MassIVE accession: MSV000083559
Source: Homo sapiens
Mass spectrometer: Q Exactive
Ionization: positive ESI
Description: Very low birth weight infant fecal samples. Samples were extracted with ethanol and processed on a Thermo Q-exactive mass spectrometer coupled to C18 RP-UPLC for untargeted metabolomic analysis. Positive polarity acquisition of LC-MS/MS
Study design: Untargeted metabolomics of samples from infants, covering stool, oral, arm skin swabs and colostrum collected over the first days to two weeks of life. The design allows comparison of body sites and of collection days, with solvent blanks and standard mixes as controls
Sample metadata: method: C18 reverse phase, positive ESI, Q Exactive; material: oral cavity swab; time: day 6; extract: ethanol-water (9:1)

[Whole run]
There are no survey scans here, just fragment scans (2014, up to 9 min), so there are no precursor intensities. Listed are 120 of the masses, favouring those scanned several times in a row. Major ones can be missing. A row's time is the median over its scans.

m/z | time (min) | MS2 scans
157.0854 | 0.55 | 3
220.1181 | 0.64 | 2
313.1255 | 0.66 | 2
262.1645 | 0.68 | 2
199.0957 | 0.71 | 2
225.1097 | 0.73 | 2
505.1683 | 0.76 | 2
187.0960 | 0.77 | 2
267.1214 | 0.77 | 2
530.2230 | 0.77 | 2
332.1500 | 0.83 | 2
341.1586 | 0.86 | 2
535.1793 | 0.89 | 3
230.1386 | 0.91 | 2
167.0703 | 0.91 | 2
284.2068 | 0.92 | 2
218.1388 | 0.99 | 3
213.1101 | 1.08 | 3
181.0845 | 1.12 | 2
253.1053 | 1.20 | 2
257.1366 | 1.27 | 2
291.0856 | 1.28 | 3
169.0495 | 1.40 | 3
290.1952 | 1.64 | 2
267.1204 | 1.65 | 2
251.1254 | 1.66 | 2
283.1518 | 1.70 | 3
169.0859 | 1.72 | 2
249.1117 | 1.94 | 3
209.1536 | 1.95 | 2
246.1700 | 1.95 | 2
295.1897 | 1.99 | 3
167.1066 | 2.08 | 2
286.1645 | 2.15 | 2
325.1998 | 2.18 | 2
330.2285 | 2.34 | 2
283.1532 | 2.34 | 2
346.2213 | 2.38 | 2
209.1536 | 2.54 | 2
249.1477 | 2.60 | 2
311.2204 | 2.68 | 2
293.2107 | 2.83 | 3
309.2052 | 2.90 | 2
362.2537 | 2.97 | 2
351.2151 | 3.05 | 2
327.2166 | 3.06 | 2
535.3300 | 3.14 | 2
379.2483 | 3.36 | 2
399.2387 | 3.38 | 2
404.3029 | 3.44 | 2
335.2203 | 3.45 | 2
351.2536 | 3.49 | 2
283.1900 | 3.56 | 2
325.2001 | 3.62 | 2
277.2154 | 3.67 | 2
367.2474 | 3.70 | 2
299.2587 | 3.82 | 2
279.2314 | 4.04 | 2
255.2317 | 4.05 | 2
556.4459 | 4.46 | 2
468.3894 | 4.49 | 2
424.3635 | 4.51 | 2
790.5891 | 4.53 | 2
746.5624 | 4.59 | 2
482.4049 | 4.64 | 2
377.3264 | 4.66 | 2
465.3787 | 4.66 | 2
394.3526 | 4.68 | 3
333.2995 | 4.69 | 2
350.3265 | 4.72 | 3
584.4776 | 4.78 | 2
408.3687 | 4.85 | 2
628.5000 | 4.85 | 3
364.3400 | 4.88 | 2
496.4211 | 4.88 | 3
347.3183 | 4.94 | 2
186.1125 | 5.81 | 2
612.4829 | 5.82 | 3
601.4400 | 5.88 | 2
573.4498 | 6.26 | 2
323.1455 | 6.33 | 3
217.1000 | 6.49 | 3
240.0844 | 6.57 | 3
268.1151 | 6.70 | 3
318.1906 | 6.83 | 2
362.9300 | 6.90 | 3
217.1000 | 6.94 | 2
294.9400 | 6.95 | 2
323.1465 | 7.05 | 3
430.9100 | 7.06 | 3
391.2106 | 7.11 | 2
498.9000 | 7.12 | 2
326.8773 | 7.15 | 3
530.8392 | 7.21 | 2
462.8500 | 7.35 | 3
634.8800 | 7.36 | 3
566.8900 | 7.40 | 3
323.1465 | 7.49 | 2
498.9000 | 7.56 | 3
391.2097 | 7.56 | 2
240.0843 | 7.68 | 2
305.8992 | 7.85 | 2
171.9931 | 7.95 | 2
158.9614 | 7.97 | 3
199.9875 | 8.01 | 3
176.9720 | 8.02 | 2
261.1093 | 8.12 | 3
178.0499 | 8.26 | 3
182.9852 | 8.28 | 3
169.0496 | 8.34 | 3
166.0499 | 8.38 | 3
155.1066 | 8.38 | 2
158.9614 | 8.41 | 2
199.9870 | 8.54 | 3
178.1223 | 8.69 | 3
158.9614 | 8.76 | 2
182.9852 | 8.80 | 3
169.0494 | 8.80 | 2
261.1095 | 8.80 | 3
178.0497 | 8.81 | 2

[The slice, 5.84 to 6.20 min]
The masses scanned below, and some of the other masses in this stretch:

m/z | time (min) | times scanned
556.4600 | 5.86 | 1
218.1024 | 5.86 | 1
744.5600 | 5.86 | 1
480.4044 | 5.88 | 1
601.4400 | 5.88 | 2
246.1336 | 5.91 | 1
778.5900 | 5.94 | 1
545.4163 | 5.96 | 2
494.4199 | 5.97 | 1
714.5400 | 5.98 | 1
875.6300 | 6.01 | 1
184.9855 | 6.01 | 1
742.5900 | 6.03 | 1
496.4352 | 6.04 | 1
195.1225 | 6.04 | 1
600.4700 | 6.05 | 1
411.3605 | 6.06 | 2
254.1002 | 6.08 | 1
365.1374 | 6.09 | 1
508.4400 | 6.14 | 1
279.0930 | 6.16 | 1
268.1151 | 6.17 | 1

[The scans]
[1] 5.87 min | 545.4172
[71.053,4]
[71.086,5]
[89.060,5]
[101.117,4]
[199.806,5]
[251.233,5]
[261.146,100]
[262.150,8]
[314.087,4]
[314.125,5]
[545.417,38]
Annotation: Best ion formula, uncertain: C32H58NaO5+. This scan alone may not settle the call. (p = 0.78).
Peaks: m/z 71.086 C5H11+ | m/z 261.146 C14H22NaO3+ | m/z 545.417 C32H58NaO5+ (precursor)

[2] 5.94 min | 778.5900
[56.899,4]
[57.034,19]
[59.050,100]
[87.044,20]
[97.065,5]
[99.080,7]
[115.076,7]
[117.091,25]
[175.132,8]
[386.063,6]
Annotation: Low-mass fragments fit 87.044 C4H7O2+, 59.050 C3H7O+, 57.034 C3H5O+.

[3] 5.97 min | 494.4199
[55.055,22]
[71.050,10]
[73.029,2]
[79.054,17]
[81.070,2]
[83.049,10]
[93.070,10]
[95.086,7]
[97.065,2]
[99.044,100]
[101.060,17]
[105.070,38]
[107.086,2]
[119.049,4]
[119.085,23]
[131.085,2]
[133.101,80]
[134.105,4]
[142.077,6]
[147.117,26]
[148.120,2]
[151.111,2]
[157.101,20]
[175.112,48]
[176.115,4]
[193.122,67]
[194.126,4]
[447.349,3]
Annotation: C30H56NO4+; most likely C30H52O4 as [M+NH4]+. No structure assigned. (p = 0.81).
Peaks: m/z 55.055 C4H7+ | m/z 71.050 C4H7O+ | m/z 79.054 C6H7+ | m/z 83.049 C5H7O+ | m/z 93.070 C7H9+ | m/z 95.086 C7H11+ | m/z 99.044 C5H7O2+ | m/z 101.060 C5H9O2+ | m/z 105.070 C8H9+ | m/z 119.085 C9H11+ | m/z 147.117 C11H15+ | m/z 157.101 C12H13+ | m/z 175.112 C12H15O+ | m/z 193.122 C12H17O2+

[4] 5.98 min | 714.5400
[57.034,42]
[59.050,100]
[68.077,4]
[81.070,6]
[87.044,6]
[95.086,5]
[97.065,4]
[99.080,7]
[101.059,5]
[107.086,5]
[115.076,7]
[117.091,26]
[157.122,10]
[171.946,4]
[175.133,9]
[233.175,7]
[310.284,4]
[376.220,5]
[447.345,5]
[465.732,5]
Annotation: Best ion formula, uncertain: C36H76NO12+. (p = 0.57).
Peaks: m/z 57.034 C3H5O+ | m/z 59.050 C3H7O+ | m/z 81.070 C6H9+ | m/z 87.044 C4H7O2+ | m/z 95.086 C7H11+ | m/z 99.080 C6H11O+ | m/z 101.059 C5H9O2+ | m/z 107.086 C8H11+ | m/z 115.076 C6H11O2+ | m/z 117.091 C6H13O2+ | m/z 157.122 C9H17O2+ | m/z 175.133 C9H19O3+ | m/z 233.175 C12H25O4+
Structure candidates for C36H72O12 [M+NH4]+, most likely first: C=CCOCC(C)OCC(C)OCC(C)OCC(C)OCC(C)OCC(C)OCC(C)OCC(C)OCC(C)OCC(C)OCC(C)O (in silico) 14% | something else 86%

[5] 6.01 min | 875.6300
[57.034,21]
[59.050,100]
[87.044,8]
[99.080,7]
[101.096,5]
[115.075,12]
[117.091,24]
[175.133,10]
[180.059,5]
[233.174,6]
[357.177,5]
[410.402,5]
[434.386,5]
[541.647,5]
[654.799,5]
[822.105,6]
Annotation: Best ion formula, uncertain: C50H92KO9+. Another ion of the same compound would help confirm this. (p = 0.71).
Peaks: m/z 57.034 C3H5O+ | m/z 59.050 C3H7O+ | m/z 87.044 C4H7O2+ | m/z 99.080 C6H11O+ | m/z 101.096 C6H13O+ | m/z 115.075 C6H11O2+ | m/z 117.091 C6H13O2+ | m/z 175.133 C9H19O3+ | m/z 233.174 C12H25O4+

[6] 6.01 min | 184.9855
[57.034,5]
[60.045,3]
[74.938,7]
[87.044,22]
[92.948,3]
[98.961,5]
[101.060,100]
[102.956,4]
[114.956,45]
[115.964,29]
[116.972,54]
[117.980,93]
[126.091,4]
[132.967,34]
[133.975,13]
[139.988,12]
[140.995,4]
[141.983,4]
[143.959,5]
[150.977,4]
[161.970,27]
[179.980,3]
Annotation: Reads as inorganic or metal-containing ion. (p = 0.80)

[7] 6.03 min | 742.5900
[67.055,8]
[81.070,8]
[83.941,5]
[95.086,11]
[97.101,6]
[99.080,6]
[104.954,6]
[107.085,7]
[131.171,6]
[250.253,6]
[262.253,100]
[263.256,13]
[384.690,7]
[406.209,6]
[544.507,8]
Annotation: Low-mass fragments fit 107.085 C8H11+, 97.101 C7H13+, 95.086 C7H11+, 81.070 C6H9+, 67.055 C5H7+.

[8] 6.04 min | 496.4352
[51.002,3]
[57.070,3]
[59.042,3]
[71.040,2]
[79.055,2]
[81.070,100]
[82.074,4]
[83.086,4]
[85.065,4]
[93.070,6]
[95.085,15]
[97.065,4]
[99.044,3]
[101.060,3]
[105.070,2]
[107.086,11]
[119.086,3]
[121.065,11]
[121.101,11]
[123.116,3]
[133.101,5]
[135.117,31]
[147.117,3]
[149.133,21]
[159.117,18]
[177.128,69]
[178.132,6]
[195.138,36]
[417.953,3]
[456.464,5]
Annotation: Best ion formula, uncertain: C30H58NO4+. (p = 0.53).
Peaks: m/z 81.070 C6H9+ | m/z 85.065 C5H9O+ | m/z 93.070 C7H9+ | m/z 95.085 C7H11+ | m/z 107.086 C8H11+ | m/z 121.065 C8H9O+ | m/z 135.117 C10H15+ | m/z 149.133 C11H17+ | m/z 159.117 C12H15+ | m/z 177.128 C12H17O+ | m/z 195.138 C12H19O2+

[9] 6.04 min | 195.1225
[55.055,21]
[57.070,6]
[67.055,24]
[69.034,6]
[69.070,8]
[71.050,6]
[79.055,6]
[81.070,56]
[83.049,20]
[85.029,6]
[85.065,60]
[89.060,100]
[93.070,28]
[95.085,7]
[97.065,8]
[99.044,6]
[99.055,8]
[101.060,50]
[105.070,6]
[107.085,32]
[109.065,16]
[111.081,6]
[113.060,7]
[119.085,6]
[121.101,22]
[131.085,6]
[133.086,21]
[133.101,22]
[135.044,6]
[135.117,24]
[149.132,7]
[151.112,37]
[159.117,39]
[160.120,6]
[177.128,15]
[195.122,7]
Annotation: C8H19O5+; most likely C8H18O5 as [M+H]+. No structure assigned. (p = 0.77).
Peaks: m/z 55.055 C4H7+ | m/z 57.070 C4H9+ | m/z 67.055 C5H7+ | m/z 69.034 C4H5O+ | m/z 69.070 C5H9+ | m/z 71.050 C4H7O+ | m/z 79.055 C6H7+ | m/z 81.070 C6H9+ | m/z 83.049 C5H7O+ | m/z 85.029 C4H5O2+ | m/z 85.065 C5H9O+ | m/z 89.060 C4H9O2+ | m/z 93.070 C7H9+ | m/z 95.085 C7H11+ | m/z 97.065 C6H9O+ | m/z 99.044 C5H7O2+ | m/z 101.060 C5H9O2+ | m/z 105.070 C8H9+ | m/z 109.065 C7H9O+ | m/z 111.081 C7H11O+ | m/z 113.060 C6H9O2+ | m/z 195.122 C8H19O5+ (precursor)
Structure candidates for C8H18O5 [M+H]+, most likely first: octane-1,2,3,4,8-pentol, OCCCCC(O)C(O)C(O)CO 14% | 3-(2-hydroxyethyl)-2-(hydroxymethyl)pentane-1,3,5-triol, OCCC(O)(CCO)C(CO)CO 5% | something else 81%

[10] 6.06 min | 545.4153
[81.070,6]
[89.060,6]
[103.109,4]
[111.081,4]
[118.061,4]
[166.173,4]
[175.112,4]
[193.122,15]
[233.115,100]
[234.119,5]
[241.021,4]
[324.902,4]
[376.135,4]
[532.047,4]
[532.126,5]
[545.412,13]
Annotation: Best ion formula, uncertain: C32H58NaO5+. This scan alone may not settle the call. (p = 0.62).
Peaks: m/z 81.070 C6H9+ | m/z 111.081 C7H11O+ | m/z 175.112 C12H15O+ | m/z 193.122 C12H17O2+ | m/z 233.115 C12H18NaO3+ | m/z 545.412 C32H58NaO5+ (precursor)

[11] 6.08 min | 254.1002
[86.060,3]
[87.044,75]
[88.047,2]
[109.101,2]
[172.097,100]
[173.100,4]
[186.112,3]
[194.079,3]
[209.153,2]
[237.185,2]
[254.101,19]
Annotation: [M+Na]+ of C10H17NO5; best candidate, uncertain: 2-[acetyl(2-acetyloxyethyl)amino]ethyl acetate, CC(=O)OCCN(CCOC(C)=O)C(C)=O. (p = 0.65).
Peaks: m/z 87.044 C4H7O2+ | m/z 172.097 C8H14NO3+ (loss of C2H3NaO2) | m/z 254.101 C10H17NNaO5+ (precursor)
Structure candidates for C10H17NO5 [M+Na]+, most likely first: 2-[acetyl(2-acetyloxyethyl)amino]ethyl acetate, CC(=O)OCCN(CCOC(C)=O)C(C)=O 65% | something else 35%

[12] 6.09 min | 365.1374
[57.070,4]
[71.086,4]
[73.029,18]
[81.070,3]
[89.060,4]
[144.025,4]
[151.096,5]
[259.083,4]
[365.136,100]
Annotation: Best ion formula, uncertain: C20H22NaO5+. Another ion of the same compound would help confirm this. (p = 0.55).
Peaks: m/z 57.070 C4H9+ | m/z 71.086 C5H11+ | m/z 73.029 C3H5O2+ | m/z 81.070 C6H9+ | m/z 151.096 C6H15O4+ | m/z 365.136 C20H22NaO5+ (precursor)

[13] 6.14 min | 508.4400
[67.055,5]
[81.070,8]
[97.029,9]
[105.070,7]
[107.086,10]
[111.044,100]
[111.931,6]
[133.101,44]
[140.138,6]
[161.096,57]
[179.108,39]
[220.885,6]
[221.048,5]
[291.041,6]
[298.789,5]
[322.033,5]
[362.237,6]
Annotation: C31H58NO4+; most likely C31H54O4 as [M+NH4]+. No structure assigned. (p = 0.81).
Peaks: m/z 67.055 C5H7+ | m/z 81.070 C6H9+ | m/z 97.029 C5H5O2+ | m/z 105.070 C8H9+ | m/z 107.086 C8H11+ | m/z 111.044 C6H7O2+ | m/z 161.096 C11H13O+ | m/z 179.108 C11H15O2+

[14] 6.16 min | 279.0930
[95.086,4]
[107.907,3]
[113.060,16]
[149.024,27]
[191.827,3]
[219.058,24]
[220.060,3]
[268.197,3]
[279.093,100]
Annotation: Composition C18H16OP+; not identified further. This scan alone may not settle the call.

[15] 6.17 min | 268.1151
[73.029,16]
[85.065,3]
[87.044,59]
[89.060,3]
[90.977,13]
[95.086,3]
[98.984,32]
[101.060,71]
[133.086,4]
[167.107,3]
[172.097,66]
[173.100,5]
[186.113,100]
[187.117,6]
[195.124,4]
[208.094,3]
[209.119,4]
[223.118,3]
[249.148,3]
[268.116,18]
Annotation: C11H19NNaO5+; most likely C11H19NO5 as [M+Na]+. No structure assigned. Another ion of the same compound would help confirm this. (p = 0.85).
Peaks: m/z 73.029 C3H5O2+ | m/z 87.044 C4H7O2+ | m/z 101.060 C5H9O2+ | m/z 172.097 C8H14NO3+ (loss of C3H5NaO2) | m/z 186.113 C9H16NO3+ (loss of C2H3NaO2) | m/z 268.116 C11H19NNaO5+ (precursor)

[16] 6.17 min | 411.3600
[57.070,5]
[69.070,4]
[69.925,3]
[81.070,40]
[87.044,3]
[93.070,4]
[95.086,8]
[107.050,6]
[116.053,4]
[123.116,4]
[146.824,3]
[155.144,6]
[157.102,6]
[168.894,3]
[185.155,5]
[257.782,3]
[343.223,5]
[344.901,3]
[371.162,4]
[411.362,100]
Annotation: C29H47O+; most likely C29H46O as [M+H]+. No structure assigned. (p = 0.80).
Peaks: m/z 57.070 C4H9+ | m/z 69.070 C5H9+ | m/z 81.070 C6H9+ | m/z 93.070 C7H9+ | m/z 95.086 C7H11+ | m/z 107.050 C7H7O+ | m/z 123.116 C9H15+ | m/z 155.144 C10H19O+ | m/z 157.102 C12H13+ | m/z 411.362 C29H47O+ (precursor)
Structure candidates for C29H46O [M+H]+, most likely first: Stigmasta-3,5-dien-7-one, CCC(CCC(C)C1CCC2C3C(=O)C=C4C=CCCC4(C)C3CCC12C)C(C)C 53% | Stigmasta-4,6-dien-3-one, CCC(CCC(C)C1CCC2C3C=CC4=CC(=O)CCC4(C)C3CCC12C)C(C)C 6% | CCC(CCC(C)C1CCC2C3CC(=O)C4=CC=CCC4(C)C3CCC12C)C(C)C 5% | something else 36%

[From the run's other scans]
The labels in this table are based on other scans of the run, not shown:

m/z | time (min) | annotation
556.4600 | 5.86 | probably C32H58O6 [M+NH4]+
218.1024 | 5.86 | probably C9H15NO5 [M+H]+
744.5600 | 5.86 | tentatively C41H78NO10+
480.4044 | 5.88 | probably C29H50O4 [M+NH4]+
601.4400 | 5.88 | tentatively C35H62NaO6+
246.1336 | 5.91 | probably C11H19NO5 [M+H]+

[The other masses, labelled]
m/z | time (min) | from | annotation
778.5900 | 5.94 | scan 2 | unknown
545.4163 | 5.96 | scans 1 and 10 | tentatively C32H58NaO5+
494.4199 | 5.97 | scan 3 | probably C30H52O4 [M+NH4]+
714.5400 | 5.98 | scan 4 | tentatively C36H76NO12+
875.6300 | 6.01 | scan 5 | tentatively C50H92KO9+
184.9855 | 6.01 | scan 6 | probably an inorganic or metal-containing ion
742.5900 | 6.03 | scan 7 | unknown
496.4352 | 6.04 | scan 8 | tentatively C30H58NO4+
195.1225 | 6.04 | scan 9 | probably C8H18O5 [M+H]+
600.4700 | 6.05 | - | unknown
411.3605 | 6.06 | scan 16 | probably C29H46O [M+H]+
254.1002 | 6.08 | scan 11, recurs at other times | tentatively 2-[acetyl(2-acetyloxyethyl)amino]ethyl acetate, C10H17NO5 [M+Na]+, usually a lab contaminant (perhaps background, or a peak's tail)
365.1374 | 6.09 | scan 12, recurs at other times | tentatively C20H22NaO5+ (perhaps background, or a peak's tail)
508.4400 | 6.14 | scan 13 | probably C31H54O4 [M+NH4]+
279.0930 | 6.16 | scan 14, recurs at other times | probably C18H16OP+ (perhaps background, or a peak's tail)
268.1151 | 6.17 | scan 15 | probably C11H19NO5 [M+Na]+